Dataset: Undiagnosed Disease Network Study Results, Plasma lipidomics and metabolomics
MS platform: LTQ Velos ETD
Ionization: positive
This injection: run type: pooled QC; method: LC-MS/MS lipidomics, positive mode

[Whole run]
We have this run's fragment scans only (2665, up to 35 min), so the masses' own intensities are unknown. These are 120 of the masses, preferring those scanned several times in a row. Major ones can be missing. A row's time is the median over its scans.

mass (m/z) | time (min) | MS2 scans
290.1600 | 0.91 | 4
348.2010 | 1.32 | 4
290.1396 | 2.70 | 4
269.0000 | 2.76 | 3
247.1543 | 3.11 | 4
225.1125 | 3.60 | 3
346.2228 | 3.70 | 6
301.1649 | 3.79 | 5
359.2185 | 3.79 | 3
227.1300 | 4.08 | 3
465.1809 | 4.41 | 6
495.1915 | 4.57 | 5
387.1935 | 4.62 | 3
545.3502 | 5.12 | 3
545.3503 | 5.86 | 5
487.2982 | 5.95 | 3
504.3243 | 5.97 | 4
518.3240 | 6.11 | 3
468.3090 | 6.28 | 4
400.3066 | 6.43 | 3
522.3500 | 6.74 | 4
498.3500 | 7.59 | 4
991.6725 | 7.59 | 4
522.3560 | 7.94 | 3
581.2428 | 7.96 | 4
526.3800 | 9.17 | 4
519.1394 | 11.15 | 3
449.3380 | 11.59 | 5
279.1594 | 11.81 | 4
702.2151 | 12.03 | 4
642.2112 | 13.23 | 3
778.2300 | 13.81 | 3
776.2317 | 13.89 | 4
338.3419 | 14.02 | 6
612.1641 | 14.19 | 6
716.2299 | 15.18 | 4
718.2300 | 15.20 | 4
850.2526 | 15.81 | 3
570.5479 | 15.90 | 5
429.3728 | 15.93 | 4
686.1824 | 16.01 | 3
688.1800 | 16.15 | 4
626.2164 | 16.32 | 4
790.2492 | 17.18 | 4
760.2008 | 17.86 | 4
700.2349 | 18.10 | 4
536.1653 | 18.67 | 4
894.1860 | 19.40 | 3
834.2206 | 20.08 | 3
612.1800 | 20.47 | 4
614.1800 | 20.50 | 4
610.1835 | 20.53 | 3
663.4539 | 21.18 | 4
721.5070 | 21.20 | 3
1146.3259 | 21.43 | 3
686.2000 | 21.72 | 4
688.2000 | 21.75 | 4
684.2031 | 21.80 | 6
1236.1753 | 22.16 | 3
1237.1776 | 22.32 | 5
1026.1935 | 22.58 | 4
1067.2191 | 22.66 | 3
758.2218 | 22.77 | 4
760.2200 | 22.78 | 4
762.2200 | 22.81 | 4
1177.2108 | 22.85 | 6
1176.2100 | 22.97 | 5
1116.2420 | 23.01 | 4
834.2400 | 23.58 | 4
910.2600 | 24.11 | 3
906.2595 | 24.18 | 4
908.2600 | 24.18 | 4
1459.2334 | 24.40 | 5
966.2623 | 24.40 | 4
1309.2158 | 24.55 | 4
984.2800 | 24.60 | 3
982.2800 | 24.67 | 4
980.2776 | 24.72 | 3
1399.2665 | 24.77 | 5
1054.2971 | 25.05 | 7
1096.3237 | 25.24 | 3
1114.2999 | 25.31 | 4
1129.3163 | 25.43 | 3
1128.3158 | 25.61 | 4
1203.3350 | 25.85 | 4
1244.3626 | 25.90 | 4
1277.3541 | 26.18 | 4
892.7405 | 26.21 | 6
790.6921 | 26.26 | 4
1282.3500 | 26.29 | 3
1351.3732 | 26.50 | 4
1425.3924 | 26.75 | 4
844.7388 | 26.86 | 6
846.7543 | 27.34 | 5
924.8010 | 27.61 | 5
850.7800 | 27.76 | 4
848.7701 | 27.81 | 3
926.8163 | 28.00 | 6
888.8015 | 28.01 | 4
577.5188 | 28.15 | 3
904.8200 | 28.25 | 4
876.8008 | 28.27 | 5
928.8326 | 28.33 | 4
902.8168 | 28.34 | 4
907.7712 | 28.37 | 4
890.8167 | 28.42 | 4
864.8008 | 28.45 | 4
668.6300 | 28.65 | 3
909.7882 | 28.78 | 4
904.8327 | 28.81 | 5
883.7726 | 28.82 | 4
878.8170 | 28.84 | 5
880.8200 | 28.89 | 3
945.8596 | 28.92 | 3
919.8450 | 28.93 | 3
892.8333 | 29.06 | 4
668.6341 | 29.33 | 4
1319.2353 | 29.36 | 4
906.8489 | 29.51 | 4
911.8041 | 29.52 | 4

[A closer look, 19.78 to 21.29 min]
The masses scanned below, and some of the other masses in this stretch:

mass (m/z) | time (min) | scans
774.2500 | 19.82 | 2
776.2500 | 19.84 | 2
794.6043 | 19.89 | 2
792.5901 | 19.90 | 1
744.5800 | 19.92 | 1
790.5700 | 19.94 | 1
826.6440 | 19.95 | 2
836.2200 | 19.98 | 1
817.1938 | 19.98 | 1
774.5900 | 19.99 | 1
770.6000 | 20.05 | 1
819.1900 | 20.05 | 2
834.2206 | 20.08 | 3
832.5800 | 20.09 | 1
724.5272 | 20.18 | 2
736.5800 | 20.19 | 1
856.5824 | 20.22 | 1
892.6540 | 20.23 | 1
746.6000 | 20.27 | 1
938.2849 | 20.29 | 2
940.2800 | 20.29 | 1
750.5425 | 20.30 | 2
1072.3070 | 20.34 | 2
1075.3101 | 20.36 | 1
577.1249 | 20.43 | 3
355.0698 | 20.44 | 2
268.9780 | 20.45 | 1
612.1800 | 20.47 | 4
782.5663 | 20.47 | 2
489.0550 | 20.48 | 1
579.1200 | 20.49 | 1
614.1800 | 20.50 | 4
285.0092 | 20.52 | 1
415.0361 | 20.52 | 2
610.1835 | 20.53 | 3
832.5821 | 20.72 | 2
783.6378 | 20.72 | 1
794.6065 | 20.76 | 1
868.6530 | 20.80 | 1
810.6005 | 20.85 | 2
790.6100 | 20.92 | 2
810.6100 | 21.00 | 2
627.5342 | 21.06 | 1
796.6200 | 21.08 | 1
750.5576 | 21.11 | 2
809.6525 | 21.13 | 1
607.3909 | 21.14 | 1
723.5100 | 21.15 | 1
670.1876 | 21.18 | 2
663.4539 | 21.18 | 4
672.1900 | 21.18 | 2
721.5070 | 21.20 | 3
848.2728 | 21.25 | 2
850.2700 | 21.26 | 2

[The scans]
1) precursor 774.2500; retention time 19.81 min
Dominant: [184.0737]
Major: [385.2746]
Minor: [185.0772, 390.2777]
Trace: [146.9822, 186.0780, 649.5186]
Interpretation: Reads as siloxane background ion. This scan alone may not settle the call. Confidence 0.91.

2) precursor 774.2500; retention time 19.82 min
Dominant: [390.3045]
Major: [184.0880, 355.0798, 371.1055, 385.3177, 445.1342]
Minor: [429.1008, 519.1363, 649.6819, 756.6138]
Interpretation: Reads as siloxane background ion. This scan alone may not settle the call. Confidence 0.91.

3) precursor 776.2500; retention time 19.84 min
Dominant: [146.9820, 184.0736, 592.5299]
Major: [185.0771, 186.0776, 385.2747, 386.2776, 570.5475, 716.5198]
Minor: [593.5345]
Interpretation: Reads as siloxane background ion. This scan alone may not settle the call. Confidence 0.93.

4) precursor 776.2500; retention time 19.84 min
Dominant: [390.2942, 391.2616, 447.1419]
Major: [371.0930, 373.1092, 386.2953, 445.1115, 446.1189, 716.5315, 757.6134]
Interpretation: Reads as siloxane background ion. This scan alone may not settle the call. Confidence 0.93.

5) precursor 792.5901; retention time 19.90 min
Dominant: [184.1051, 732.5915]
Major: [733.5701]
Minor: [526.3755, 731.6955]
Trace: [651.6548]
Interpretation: Ion formula probably C46H83NO7P+.

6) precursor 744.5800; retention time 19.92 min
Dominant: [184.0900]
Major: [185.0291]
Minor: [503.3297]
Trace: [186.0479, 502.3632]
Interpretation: Ion formula probably C42H81NO7P+. The selected precursor is its M+2 isotope peak.

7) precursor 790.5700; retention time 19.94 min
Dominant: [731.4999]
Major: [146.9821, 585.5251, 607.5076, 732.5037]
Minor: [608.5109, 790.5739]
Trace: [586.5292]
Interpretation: Ion C44H82NNaO7P+, likely [M+Na]+ of C44H82NO7P; structure open. Confidence 0.77.
Assigned peaks:
- 146.9821 C2H5NaO4P+
- 731.4999 C41H73NaO7P+ loss of C3H9N
- 790.5739 C44H82NNaO7P+ precursor

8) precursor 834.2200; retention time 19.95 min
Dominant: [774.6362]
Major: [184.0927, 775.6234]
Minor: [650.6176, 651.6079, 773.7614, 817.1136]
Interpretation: Reads as siloxane background ion. This scan alone may not settle the call. Confidence 0.93.

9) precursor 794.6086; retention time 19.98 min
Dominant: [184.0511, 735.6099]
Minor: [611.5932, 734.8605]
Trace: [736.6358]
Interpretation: Tentatively the lipid PC 38:3 (C46H86NO8P, [M+H-H2O]+). This scan alone may not settle the call. Confidence 0.67.
Assigned peaks:
- 184.0511 C12H8O2+•
- 735.6099 C45H84O5P+ loss of CHNO2

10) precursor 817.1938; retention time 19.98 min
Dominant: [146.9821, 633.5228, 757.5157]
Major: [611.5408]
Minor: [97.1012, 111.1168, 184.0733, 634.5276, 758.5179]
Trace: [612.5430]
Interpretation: Low-mass fragments fit 111.1168 C8H15+, 97.1012 C7H13+. No formula scored well. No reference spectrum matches.

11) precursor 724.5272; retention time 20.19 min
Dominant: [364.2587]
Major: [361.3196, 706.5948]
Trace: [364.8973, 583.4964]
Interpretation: Ion formula probably C41H75NO7P+. This scan alone may not settle the call.

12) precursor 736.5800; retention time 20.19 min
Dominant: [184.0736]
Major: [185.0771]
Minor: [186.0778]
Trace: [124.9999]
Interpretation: Tentatively the lipid PC O-32:0;O (C40H82NO8P, [M+H]+). Confidence 0.83.
Assigned peaks:
- 184.0736 C5H15NO4P+

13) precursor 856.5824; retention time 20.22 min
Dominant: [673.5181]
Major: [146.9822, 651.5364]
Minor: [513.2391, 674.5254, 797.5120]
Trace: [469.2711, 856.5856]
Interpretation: Tentatively the lipid PC 40:6 (C48H84NO8P, [M+Na]+). Confidence 0.61.
Assigned peaks:
- 146.9822 C2H5NaO4P+
- 513.2391 C27H39NaO6P+
- 797.5120 C45H75NaO8P+ loss of C3H9N
- 856.5856 C48H84NNaO8P+ precursor

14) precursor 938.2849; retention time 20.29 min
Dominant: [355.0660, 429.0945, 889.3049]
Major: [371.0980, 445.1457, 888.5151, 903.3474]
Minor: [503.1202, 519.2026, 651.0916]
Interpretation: Reads as siloxane background ion. This scan alone may not settle the call. Confidence 0.93.

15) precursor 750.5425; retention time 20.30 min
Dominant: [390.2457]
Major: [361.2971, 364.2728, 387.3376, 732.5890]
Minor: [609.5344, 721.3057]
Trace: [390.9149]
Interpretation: Ion formula probably C43H77NO7P+. Confidence 0.72.

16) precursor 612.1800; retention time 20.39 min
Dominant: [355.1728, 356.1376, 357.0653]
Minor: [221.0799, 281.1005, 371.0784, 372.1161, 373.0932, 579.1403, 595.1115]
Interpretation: Reads as siloxane background ion. This scan alone may not settle the call. Confidence 0.87.

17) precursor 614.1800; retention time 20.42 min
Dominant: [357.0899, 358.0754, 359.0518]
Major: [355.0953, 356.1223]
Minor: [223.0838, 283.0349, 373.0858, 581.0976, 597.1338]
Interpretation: Tentative formulas, best first: C29H32N3O10S+, score 0.10. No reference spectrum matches.

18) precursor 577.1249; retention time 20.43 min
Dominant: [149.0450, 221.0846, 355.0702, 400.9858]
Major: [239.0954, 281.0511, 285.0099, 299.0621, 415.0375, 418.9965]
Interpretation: No formula scored well. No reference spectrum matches.

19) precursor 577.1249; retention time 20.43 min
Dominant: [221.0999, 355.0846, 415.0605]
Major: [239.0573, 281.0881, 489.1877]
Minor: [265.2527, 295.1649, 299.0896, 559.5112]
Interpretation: Reads as siloxane background ion. This scan alone may not settle the call. Confidence 0.93.

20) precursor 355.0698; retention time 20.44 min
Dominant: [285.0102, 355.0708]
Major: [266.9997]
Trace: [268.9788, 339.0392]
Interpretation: Reads as siloxane background ion. Confidence 0.95.

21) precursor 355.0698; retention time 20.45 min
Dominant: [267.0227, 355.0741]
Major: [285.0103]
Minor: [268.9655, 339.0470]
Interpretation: Reads as siloxane background ion. This scan alone may not settle the call. Confidence 0.93.

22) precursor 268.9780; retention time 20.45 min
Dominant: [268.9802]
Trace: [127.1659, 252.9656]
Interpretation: Reads as inorganic or metal-containing ion. This scan alone may not settle the call. Confidence 0.78.

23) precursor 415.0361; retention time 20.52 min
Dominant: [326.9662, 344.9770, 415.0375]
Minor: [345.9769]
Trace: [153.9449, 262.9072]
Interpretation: Reads as inorganic or metal-containing ion. Confidence 0.80.

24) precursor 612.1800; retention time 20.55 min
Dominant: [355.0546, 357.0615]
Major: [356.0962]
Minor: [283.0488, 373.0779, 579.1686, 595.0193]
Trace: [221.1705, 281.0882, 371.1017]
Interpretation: Reads as siloxane background ion. This scan alone may not settle the call. Confidence 0.93.

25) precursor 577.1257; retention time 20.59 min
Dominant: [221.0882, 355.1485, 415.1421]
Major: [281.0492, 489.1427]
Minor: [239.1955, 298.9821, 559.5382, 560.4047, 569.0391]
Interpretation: Reads as siloxane background ion. This scan alone may not settle the call. Confidence 0.93.

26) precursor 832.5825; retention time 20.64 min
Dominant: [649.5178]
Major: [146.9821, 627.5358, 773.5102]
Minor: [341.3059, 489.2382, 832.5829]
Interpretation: Tentatively the lipid PC 38:4 (C46H84NO8P, [M+Na]+). Confidence 0.50.
Assigned peaks:
- 146.9821 C2H5NaO4P+
- 341.3059 C21H41O3+
- 489.2382 C25H39NaO6P+
- 773.5102 C43H75NaO8P+ loss of C3H9N
- 832.5829 C46H84NNaO8P+ precursor

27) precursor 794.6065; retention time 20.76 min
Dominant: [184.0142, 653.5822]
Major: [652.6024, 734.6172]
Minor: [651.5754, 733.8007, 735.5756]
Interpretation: Ion formula probably C46H85NO7P+. This scan alone may not settle the call. Confidence 0.72.
Assigned peaks:
- 652.6024 C44H78NO2+

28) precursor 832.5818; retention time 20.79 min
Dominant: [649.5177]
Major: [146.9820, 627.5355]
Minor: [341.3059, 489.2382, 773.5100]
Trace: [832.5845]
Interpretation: Tentatively the lipid PC 38:4 (C46H84NO8P, [M+Na]+). Confidence 0.50.
Assigned peaks:
- 146.9820 C2H5NaO4P+
- 341.3059 C21H41O3+
- 489.2382 C25H39NaO6P+
- 773.5100 C43H75NaO8P+ loss of C3H9N
- 832.5845 C46H84NNaO8P+ precursor

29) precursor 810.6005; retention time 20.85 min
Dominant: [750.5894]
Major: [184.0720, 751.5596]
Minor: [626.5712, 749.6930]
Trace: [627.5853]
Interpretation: Ion formula probably C46H85NO8P+.

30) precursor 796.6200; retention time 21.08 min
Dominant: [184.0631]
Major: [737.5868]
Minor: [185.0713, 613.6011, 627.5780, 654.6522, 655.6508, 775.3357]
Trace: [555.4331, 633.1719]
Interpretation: Ion formula probably C46H87NO7P+. This scan alone may not settle the call.

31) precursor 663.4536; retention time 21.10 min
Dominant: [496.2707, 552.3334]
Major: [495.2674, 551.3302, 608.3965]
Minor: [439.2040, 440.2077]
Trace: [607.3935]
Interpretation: [M+H]+ of C42H63O4P, probably Tris(2,4-di-tert-butylphenyl)phosphate, CC(C)(C)c1ccc(OP(=O)(Oc2ccc(C(C)(C)C)cc2C(C)(C)C)Oc2ccc(C(C)(C)C)cc2C(C)(C)C)c(C(C)(C)C)c1.

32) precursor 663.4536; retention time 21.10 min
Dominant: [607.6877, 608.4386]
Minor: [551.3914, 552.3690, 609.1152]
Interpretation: [M+H]+ of C42H63O4P, probably Tris(2,4-di-tert-butylphenyl)phosphate, CC(C)(C)c1ccc(OP(=O)(Oc2ccc(C(C)(C)C)cc2C(C)(C)C)Oc2ccc(C(C)(C)C)cc2C(C)(C)C)c(C(C)(C)C)c1. This scan alone may not settle the call. Confidence 0.77.
Assigned peaks:
- 608.4386 C39H61O3P+•
Chance of each structure for C42H63O4P [M+H]+:
- Tris(2,4-di-tert-butylphenyl)phosphate, CC(C)(C)c1ccc(OP(=O)(Oc2ccc(C(C)(C)C)cc2C(C)(C)C)Oc2ccc(C(C)(C)C)cc2C(C)(C)C)c(C(C)(C)C)c1 (0.77)
- something else (0.23)

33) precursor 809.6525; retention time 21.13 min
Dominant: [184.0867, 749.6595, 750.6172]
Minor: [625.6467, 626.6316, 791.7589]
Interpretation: Ion formula probably C47H90N2O6P+. This scan alone may not settle the call.

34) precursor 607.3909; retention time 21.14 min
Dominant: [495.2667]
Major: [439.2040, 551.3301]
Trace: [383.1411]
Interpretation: Ion C38H56O4P+, likely [M+H]+ of C38H55O4P; structure open. Confidence 0.88.
Assigned peaks:
- 439.2040 C26H32O4P+
- 495.2667 C30H40O4P+
- 551.3301 C34H48O4P+ loss of C4H8
Chance of each structure for C38H55O4P [M+H]+:
- CC(C)(C)c1ccc(OP(=O)(Oc2ccc(C(C)(C)C)cc2C(C)(C)C)Oc2ccc(C(C)(C)C)cc2C(C)(C)C)cc1 (in silico) (0.16)
- (2-tert-butylphenyl) bis(2,4-ditert-butylphenyl) phosphate, CC(C)(C)c1ccc(OP(=O)(Oc2ccccc2C(C)(C)C)Oc2ccc(C(C)(C)C)cc2C(C)(C)C)c(C(C)(C)C)c1 (0.04)
- something else (0.80)

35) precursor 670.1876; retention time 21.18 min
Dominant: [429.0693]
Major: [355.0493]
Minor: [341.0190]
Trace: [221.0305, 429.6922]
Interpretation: Reads as siloxane background ion. This scan alone may not settle the call. Confidence 0.93.

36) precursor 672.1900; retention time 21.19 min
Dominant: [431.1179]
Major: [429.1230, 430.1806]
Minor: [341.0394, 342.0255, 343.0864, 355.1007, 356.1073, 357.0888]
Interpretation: Reads as siloxane background ion. This scan alone may not settle the call. Confidence 0.93.

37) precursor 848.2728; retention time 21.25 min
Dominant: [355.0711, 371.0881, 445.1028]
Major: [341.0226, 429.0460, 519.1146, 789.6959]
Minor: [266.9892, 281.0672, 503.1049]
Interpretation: Reads as siloxane background ion. This scan alone may not settle the call. Confidence 0.93.

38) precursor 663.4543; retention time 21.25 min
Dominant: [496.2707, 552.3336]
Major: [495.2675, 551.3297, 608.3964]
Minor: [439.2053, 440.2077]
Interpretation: [M+H]+ of C42H63O4P, probably Tris(2,4-di-tert-butylphenyl)phosphate, CC(C)(C)c1ccc(OP(=O)(Oc2ccc(C(C)(C)C)cc2C(C)(C)C)Oc2ccc(C(C)(C)C)cc2C(C)(C)C)c(C(C)(C)C)c1.

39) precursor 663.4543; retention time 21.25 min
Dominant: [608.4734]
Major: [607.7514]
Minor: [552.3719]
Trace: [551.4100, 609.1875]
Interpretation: The ion is C42H64O4P+. This scan alone may not settle the call. Much of the strong signal is not assigned to this ion.

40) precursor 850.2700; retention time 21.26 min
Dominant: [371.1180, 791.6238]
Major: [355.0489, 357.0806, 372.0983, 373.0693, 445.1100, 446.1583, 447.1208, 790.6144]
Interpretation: Reads as siloxane background ion. This scan alone may not settle the call. Confidence 0.93.

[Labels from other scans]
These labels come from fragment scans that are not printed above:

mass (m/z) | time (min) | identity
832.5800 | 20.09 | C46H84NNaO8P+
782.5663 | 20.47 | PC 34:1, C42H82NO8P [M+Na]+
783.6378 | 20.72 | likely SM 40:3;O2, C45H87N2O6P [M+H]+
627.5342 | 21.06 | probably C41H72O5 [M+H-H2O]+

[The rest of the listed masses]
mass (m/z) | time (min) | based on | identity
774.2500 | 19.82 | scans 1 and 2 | probably a siloxane background ion
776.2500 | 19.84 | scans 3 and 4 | probably a siloxane background ion
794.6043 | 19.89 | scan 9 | tentatively PC 38:3, C46H86NO8P [M+H-H2O]+
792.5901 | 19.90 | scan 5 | tentatively C46H83NO7P+
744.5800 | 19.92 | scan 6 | perhaps an isotope peak of C42H81NO7P+
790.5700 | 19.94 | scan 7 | probably C44H82NO7P [M+Na]+
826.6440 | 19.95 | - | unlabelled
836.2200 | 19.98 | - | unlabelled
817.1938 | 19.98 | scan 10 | unlabelled
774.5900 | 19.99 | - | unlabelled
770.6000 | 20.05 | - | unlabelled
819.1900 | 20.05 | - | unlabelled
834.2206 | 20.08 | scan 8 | probably a siloxane background ion
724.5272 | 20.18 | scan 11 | tentatively C41H75NO7P+
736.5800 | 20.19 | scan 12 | tentatively PC O-32:0;O, C40H82NO8P [M+H]+
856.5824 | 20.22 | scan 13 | tentatively PC 40:6, C48H84NO8P [M+Na]+
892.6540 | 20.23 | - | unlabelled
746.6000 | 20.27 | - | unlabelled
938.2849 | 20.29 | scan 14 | probably a siloxane background ion
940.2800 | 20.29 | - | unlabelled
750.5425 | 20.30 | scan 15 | tentatively C43H77NO7P+
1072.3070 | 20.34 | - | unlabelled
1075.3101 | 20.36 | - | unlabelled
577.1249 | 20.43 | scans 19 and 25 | probably a siloxane background ion
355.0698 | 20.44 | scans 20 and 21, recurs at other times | probably a siloxane background ion (perhaps background, or a peak's tail)
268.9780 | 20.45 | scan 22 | probably an inorganic or metal-containing ion
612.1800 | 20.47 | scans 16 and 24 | probably a siloxane background ion
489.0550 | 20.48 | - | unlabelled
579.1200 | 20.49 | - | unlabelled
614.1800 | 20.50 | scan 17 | unlabelled
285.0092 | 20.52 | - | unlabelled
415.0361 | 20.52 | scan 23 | probably an inorganic or metal-containing ion
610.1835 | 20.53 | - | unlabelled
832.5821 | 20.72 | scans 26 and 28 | tentatively PC 38:4, C46H84NO8P [M+Na]+
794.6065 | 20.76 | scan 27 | tentatively C46H85NO7P+
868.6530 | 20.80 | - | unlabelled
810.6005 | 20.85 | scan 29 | tentatively C46H85NO8P+
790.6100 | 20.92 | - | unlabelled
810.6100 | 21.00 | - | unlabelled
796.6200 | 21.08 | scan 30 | tentatively C46H87NO7P+
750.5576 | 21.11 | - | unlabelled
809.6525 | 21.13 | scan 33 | tentatively C47H90N2O6P+
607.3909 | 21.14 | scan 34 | probably C38H55O4P [M+H]+
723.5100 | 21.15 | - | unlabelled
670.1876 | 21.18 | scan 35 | probably a siloxane background ion
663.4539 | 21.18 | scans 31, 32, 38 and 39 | likely Tris(2,4-di-tert-butylphenyl)phosphate, C42H63O4P [M+H]+, usually a lab contaminant
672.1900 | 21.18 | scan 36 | probably a siloxane background ion
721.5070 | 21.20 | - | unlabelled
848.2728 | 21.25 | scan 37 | probably a siloxane background ion
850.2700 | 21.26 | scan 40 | probably a siloxane background ion